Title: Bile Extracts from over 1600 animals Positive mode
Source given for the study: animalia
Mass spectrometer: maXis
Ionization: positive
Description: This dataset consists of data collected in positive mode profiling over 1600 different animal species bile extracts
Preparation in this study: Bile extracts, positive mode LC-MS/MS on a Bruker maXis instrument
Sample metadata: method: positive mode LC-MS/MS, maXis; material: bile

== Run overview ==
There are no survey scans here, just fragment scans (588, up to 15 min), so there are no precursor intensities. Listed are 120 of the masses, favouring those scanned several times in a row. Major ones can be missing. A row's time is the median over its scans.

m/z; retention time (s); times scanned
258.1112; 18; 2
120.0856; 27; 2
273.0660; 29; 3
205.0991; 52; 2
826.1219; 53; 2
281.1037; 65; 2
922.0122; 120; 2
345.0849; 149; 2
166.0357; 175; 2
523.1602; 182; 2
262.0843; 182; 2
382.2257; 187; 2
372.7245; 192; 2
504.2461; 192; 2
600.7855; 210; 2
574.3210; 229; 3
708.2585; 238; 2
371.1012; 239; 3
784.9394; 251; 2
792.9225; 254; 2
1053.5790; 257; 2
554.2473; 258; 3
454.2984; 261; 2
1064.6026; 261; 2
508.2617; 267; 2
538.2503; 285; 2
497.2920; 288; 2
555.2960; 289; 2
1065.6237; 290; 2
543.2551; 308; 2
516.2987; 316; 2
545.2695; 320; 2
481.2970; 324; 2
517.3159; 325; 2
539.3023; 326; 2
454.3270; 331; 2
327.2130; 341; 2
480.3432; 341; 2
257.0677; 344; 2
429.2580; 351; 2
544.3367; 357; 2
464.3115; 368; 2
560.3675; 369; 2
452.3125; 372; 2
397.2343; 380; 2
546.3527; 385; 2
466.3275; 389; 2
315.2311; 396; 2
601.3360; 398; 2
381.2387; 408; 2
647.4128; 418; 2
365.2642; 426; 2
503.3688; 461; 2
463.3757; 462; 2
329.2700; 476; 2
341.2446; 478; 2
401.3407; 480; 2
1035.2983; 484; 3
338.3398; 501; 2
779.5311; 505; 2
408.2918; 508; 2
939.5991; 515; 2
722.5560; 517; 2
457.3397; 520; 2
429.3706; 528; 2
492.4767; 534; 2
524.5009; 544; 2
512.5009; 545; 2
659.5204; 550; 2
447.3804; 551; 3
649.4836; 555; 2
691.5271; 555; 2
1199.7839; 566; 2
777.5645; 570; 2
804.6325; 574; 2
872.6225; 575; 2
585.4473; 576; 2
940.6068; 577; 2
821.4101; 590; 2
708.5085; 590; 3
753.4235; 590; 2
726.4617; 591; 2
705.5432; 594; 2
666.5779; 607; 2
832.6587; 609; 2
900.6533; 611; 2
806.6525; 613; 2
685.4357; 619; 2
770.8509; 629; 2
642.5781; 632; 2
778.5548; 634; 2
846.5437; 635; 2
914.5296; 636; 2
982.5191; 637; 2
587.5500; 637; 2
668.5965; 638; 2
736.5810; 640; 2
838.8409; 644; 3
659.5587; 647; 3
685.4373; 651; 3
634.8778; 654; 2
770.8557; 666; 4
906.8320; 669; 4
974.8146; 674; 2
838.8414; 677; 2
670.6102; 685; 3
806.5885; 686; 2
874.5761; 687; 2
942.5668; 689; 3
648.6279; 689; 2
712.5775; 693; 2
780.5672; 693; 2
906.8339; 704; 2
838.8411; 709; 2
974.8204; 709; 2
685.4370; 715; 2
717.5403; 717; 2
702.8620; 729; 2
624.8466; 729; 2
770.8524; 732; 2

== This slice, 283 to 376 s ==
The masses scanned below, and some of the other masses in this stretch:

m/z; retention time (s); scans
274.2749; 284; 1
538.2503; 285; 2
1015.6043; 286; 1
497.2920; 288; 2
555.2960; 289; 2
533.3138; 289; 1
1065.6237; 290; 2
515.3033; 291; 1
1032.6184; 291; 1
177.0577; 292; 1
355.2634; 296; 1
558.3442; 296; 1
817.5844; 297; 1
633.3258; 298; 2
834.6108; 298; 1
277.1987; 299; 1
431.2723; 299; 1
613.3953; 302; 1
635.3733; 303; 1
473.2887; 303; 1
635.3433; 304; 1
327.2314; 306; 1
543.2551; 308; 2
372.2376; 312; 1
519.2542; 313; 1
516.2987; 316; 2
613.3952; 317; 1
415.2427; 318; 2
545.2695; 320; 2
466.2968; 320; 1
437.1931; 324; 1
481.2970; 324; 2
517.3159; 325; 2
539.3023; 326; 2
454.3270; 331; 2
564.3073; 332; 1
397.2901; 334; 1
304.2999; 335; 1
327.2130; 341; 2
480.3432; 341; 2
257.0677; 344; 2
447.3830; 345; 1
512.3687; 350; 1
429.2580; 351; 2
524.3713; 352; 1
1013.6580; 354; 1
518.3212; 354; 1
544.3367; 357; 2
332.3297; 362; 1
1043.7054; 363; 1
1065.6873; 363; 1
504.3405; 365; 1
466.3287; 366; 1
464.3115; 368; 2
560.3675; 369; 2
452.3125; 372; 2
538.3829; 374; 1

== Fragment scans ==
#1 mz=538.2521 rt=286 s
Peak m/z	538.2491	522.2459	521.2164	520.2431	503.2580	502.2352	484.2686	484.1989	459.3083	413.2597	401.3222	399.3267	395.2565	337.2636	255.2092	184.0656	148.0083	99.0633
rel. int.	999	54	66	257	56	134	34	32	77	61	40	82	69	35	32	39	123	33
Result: Neutral losses: H2O to 520.2431.

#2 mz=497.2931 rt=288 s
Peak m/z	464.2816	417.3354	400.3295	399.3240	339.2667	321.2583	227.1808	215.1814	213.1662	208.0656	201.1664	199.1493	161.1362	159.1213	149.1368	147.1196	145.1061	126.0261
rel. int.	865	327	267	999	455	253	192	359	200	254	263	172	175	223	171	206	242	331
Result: Composition C27H45O6S+; not identified further. Confidence 0.95.
Annotated peaks: 417.3354 C27H45O3+ (SO3 lost); 399.3240 C27H43O2+ (H2O4S lost); 339.2667 C24H35O+; 213.1662 C13H25S+; 201.1664 C12H25S+; 161.1362 C9H21S+; 159.1213 C9H19S+; 147.1196 C8H19S+; 145.1061 C8H17S+

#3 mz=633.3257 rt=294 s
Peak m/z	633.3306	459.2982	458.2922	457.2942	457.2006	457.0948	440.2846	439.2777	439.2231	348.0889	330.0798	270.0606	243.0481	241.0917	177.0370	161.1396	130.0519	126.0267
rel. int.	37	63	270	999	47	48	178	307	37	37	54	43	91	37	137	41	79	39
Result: Ion C32H50NaO11+, likely [M+Na]+ of C32H50O11; structure open. Confidence 0.88.
Annotated peaks: 633.3306 C32H50NaO11+ (precursor); 457.2006 C20H34NaO10+; 439.2777 C26H40NaO4+; 177.0370 C4H10NaO6+

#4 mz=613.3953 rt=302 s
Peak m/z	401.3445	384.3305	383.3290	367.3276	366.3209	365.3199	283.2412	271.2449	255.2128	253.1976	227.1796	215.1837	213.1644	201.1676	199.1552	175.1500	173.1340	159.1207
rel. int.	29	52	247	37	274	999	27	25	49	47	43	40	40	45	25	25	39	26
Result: Ion formula probably C33H57O10+. This scan alone may not settle the call. Some main peaks are unassigned, so the spectrum may be mixed.

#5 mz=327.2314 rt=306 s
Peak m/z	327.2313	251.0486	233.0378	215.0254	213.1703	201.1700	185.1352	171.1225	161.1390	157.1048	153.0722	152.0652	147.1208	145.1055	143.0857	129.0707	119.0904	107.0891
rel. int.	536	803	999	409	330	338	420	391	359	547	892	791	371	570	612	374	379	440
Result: Ion formula probably C22H31O2+. The call may need more than this one scan. Some main peaks are unassigned, so the spectrum may be mixed.

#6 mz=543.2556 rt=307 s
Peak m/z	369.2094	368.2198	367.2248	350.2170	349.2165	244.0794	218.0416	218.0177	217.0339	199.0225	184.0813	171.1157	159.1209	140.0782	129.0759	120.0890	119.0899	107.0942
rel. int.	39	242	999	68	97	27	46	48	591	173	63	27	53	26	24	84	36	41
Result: Ion formula probably C28H40NaO9+. Confidence 0.80.
Annotated peaks: 367.2248 C22H32NaO3+; 217.0339 C8H9O7+

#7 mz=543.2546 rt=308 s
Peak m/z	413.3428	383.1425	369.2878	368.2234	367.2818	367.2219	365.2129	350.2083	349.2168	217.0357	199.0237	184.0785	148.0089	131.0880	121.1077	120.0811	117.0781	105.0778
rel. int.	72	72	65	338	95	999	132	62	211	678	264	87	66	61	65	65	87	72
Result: Ion formula probably C28H40NaO9+. This scan alone may not settle the call. Confidence 0.78.
Annotated peaks: 383.1425 C20H24NaO6+; 367.2219 C22H32NaO3+; 217.0357 C8H9O7+; 199.0237 C8H7O6+

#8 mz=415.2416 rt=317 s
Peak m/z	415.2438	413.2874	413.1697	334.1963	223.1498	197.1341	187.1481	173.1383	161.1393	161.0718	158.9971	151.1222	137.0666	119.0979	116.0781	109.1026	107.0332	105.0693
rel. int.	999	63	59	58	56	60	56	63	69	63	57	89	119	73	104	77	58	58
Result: Ion formula probably C18H40O8P+. This scan alone may not settle the call.

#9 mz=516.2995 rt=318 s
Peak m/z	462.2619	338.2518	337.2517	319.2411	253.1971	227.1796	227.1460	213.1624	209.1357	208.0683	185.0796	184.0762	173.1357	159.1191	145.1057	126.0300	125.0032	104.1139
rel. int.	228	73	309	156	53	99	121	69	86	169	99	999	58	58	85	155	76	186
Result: Not annotated.

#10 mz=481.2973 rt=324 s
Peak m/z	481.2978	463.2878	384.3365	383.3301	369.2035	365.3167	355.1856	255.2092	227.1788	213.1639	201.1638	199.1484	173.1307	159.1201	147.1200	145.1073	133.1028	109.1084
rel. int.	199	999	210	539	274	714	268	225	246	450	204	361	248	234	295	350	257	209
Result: Ion C27H45O5S+, likely [M+H-2H2O]+ of C27H48O7S; structure open. Confidence 0.76. Class: Steroids and steroid derivatives. This scan alone may not settle the call.
Annotated peaks: 481.2978 C27H45O5S+ (precursor); 463.2878 C27H43O4S+ (H2O lost); 383.3301 C27H43O+ (H2O4S lost); 255.2092 C19H27+; 227.1788 C17H23+; 213.1639 C16H21+; 201.1638 C15H21+; 199.1484 C15H19+; 173.1307 C13H17+; 159.1201 C9H19S+; 147.1200 C8H19S+; 133.1028 C7H17S+

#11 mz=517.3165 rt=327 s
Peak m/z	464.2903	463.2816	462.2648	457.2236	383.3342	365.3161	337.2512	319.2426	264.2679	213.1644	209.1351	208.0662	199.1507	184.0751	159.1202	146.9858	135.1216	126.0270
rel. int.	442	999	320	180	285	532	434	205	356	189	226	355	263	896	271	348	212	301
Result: Neutral losses: 3 H2O to 463.2816, C6H12O6 to 337.2512.

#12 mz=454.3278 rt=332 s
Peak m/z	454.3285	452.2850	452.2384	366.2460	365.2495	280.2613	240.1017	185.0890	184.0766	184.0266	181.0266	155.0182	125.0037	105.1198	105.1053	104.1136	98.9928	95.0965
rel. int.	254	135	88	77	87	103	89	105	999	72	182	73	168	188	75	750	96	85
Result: Ion formula probably C22H49NO6P+. This scan alone may not settle the call.

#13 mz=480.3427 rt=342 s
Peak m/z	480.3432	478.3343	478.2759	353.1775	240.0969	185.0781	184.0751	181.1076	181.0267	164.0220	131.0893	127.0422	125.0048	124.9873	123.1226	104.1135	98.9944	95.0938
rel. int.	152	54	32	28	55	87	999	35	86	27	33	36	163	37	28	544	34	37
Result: Ion formula probably C24H51NO6P+.

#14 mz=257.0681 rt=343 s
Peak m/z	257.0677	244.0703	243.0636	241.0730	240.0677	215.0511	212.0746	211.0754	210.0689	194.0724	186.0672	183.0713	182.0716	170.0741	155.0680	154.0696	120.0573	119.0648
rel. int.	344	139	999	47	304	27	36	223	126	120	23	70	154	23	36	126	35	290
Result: Tentative formulas, best first: C10H14N2O4P+ 0.22.

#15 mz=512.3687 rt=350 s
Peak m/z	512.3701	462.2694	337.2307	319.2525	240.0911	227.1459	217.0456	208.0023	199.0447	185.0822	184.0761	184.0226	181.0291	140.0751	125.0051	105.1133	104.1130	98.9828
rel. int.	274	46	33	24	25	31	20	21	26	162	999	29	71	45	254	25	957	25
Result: Composition C25H55NO7P+; not identified further. This scan alone may not settle the call.

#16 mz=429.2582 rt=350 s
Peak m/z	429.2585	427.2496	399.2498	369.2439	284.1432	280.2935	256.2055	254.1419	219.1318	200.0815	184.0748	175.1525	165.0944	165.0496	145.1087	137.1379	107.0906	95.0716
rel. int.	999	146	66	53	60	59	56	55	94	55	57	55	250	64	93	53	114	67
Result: Ion formula probably C24H38NaO5+. This ion alone may not settle the call.

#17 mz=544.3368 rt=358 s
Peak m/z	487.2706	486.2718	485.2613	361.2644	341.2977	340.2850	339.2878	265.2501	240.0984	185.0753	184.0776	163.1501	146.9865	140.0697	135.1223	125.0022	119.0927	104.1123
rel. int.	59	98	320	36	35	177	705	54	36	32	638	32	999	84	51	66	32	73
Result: Ion C26H52NNaO7P+, likely [M+Na]+ of C26H52NO7P; structure open. Confidence 0.88.
Annotated peaks: 485.2613 C23H43NaO7P+ (C3H9N lost)

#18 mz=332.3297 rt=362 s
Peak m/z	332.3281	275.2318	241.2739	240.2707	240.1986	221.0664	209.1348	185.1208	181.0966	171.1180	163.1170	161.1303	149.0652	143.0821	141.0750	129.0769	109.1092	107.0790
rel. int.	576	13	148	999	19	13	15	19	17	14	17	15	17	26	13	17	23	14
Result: Tentatively Benzyl-dimethyl-tetradecylammonium, CCCCCCCCCCCCCC[N+](C)(C)Cc1ccccc1 or a related isomer (C23H42N, [M]+). Confidence 0.58.
Annotated peaks: 332.3281 C23H42N+ (precursor); 240.2707 C16H34N+ (C7H8 lost)

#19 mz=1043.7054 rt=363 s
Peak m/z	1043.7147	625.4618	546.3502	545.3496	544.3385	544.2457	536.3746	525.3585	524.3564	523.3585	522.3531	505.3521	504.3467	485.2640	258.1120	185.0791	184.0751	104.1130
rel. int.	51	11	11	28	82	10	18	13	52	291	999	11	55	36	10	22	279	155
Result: Composition C52H105N2O14P2+; not identified further. Some main peaks are unassigned, so the spectrum may be mixed.

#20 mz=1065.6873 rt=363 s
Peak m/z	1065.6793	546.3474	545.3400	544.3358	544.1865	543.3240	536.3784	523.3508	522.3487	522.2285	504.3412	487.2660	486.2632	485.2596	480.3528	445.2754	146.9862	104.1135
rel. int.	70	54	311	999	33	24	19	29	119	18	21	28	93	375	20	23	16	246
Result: Composition C52H104N2NaO14P2+; not identified further. Some main peaks are unassigned, so the spectrum may be mixed.

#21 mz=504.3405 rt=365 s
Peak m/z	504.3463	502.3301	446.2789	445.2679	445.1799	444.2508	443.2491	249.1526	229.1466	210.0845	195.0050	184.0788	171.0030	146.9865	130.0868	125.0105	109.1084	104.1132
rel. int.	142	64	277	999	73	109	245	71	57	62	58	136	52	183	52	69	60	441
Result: Ion C24H52NNaO6P+, likely [M+Na]+ of C24H52NO6P; structure open. This scan alone may not settle the call. Confidence 0.74.
Annotated peaks: 504.3463 C24H52NNaO6P+ (precursor); 445.2679 C21H43NaO6P+ (C3H9N lost); 130.0868 C6H12NO2+

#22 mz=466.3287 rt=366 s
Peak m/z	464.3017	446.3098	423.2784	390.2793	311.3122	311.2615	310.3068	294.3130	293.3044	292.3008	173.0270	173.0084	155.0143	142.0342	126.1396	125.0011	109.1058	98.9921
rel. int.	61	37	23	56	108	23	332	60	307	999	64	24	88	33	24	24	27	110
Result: Probably LPE O-18:1, C23H48NO6P, as [M+H]+. Confidence 0.84.
Annotated peaks: 390.2793 C20H41NO4P+ (C3H8O2 lost); 310.3068 C20H40NO+; 294.3130 C20H40N+; 292.3008 C20H38N+

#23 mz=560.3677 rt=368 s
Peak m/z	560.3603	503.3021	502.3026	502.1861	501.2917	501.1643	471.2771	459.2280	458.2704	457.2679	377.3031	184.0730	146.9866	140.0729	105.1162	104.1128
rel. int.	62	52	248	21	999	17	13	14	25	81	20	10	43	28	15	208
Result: Ion C27H56NNaO7P+, likely [M+Na]+ of C27H56NO7P; structure open. Confidence 0.92. Class: Glycerophospholipids.
Annotated peaks: 501.2917 C24H47NaO7P+ (C3H9N lost); 457.2679 C22H43NaO6P+

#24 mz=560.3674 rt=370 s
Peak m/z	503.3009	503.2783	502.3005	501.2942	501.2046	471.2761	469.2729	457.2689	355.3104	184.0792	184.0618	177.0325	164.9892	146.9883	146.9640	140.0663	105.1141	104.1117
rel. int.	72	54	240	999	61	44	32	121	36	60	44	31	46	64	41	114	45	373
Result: Tentatively the lipid LPC 19:0 (C27H56NO7P, [M+Na]+). Confidence 0.59.
Annotated peaks: 501.2942 C24H47NaO7P+ (C3H9N lost); 457.2689 C22H43NaO6P+; 140.0663 C5H11NNaO2+

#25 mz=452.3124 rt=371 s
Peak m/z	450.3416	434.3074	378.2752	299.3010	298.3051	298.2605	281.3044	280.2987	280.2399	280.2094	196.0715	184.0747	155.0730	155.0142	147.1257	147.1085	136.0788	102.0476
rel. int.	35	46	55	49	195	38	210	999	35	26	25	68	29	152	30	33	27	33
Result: Probably LPE O-17:1, C22H46NO6P, as [M+H]+. Confidence 0.87.
Annotated peaks: 378.2752 C19H41NO4P+ (C3H6O2 lost); 280.2987 C19H38N+

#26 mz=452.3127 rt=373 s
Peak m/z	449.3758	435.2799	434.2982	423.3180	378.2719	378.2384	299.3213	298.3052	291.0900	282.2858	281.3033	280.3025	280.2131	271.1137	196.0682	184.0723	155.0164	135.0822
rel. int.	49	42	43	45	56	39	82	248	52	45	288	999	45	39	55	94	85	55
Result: Tentatively the lipid LPE O-17:1 (C22H46NO6P, [M+H]+). This scan alone may not settle the call. Confidence 0.79.
Annotated peaks: 434.2982 C22H45NO5P+ (H2O lost); 280.3025 C19H38N+; 184.0723 C5H15NO4P+

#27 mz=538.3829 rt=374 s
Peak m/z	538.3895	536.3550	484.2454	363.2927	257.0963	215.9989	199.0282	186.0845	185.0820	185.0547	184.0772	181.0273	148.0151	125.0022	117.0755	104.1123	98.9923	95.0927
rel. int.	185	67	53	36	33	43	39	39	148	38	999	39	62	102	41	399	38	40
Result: Probably PC O-19:0, C27H56NO7P, as [M+H]+. Confidence 0.74.
Annotated peaks: 538.3895 C27H57NO7P+ (precursor); 184.0772 C12H10NO+; 148.0151 C4H7NO3P+

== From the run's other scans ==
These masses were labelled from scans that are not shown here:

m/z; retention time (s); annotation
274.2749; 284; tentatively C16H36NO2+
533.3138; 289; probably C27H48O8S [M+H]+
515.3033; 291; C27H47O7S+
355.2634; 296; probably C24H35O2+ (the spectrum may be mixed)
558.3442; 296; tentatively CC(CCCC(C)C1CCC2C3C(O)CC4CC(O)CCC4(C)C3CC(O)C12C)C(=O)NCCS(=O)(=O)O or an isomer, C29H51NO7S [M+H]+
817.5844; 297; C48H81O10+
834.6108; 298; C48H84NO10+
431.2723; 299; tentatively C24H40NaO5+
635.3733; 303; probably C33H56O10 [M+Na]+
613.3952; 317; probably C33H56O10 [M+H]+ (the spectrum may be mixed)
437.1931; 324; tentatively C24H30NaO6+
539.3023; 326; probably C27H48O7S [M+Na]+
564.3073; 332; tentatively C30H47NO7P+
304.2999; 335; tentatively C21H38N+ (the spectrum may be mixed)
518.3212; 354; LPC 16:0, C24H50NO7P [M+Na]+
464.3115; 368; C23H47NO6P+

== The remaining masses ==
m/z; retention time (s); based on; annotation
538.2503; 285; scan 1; unknown
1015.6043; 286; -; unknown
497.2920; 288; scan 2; C27H45O6S+
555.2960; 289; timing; probably [M+Na]+ of the molecule that gives 533.3138 (C27H48O8S)
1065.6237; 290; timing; probably [2M+H]+ of the molecule that gives 533.3138 (C27H48O8S)
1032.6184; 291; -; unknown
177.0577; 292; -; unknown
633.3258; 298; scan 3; probably C32H50O11 [M+Na]+
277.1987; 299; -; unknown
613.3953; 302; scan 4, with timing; probably [M+H]+ of the molecule that gives 635.3733 (C33H56O10)
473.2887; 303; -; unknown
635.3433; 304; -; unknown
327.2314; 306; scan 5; tentatively C22H31O2+ (the spectrum may be mixed)
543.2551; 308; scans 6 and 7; tentatively C28H40NaO9+
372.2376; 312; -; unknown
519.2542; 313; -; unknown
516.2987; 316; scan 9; unknown
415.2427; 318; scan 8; tentatively C18H40O8P+
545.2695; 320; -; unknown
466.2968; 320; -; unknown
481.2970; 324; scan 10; probably C27H48O7S [M+H-2H2O]+
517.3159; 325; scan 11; unknown
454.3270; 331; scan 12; tentatively C22H49NO6P+
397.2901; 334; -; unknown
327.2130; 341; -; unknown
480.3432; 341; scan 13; tentatively C24H51NO6P+
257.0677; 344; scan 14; unknown
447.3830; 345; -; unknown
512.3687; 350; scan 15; probably C25H55NO7P+
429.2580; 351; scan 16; tentatively C24H38NaO5+
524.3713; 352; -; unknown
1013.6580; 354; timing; probably [2M+Na]+ of the molecule that gives 518.3212 (LPC 16:0)
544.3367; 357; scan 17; probably C26H52NO7P [M+Na]+
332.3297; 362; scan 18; tentatively Benzyl-dimethyl-tetradecylammonium or an isomer, C23H42N [M]+, usually a lab contaminant
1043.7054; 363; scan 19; probably C52H105N2O14P2+ (the spectrum may be mixed)
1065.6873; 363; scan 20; probably C52H104N2NaO14P2+ (the spectrum may be mixed)
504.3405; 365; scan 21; probably C24H52NO6P [M+Na]+
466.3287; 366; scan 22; likely LPE O-18:1, C23H48NO6P [M+H]+
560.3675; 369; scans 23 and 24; tentatively LPC 19:0, C27H56NO7P [M+Na]+
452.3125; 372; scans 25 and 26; likely LPE O-17:1, C22H46NO6P [M+H]+
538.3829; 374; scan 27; likely PC O-19:0, C27H56NO7P [M+H]+

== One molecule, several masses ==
- At 289 s, 3 masses probably come from one molecule, C27H48O8S: 533.3138 [M+H]+, 555.2960 [M+Na]+ and 1065.6237 [2M+H]+.
- At 303 s, 2 masses probably come from one molecule, C33H56O10: 635.3733 [M+Na]+ and 613.3953 [M+H]+.
- At 354 s, 2 masses probably come from one molecule, LPC 16:0 (C24H50NO7P): 518.3212 [M+Na]+ and 1013.6580 [2M+Na]+.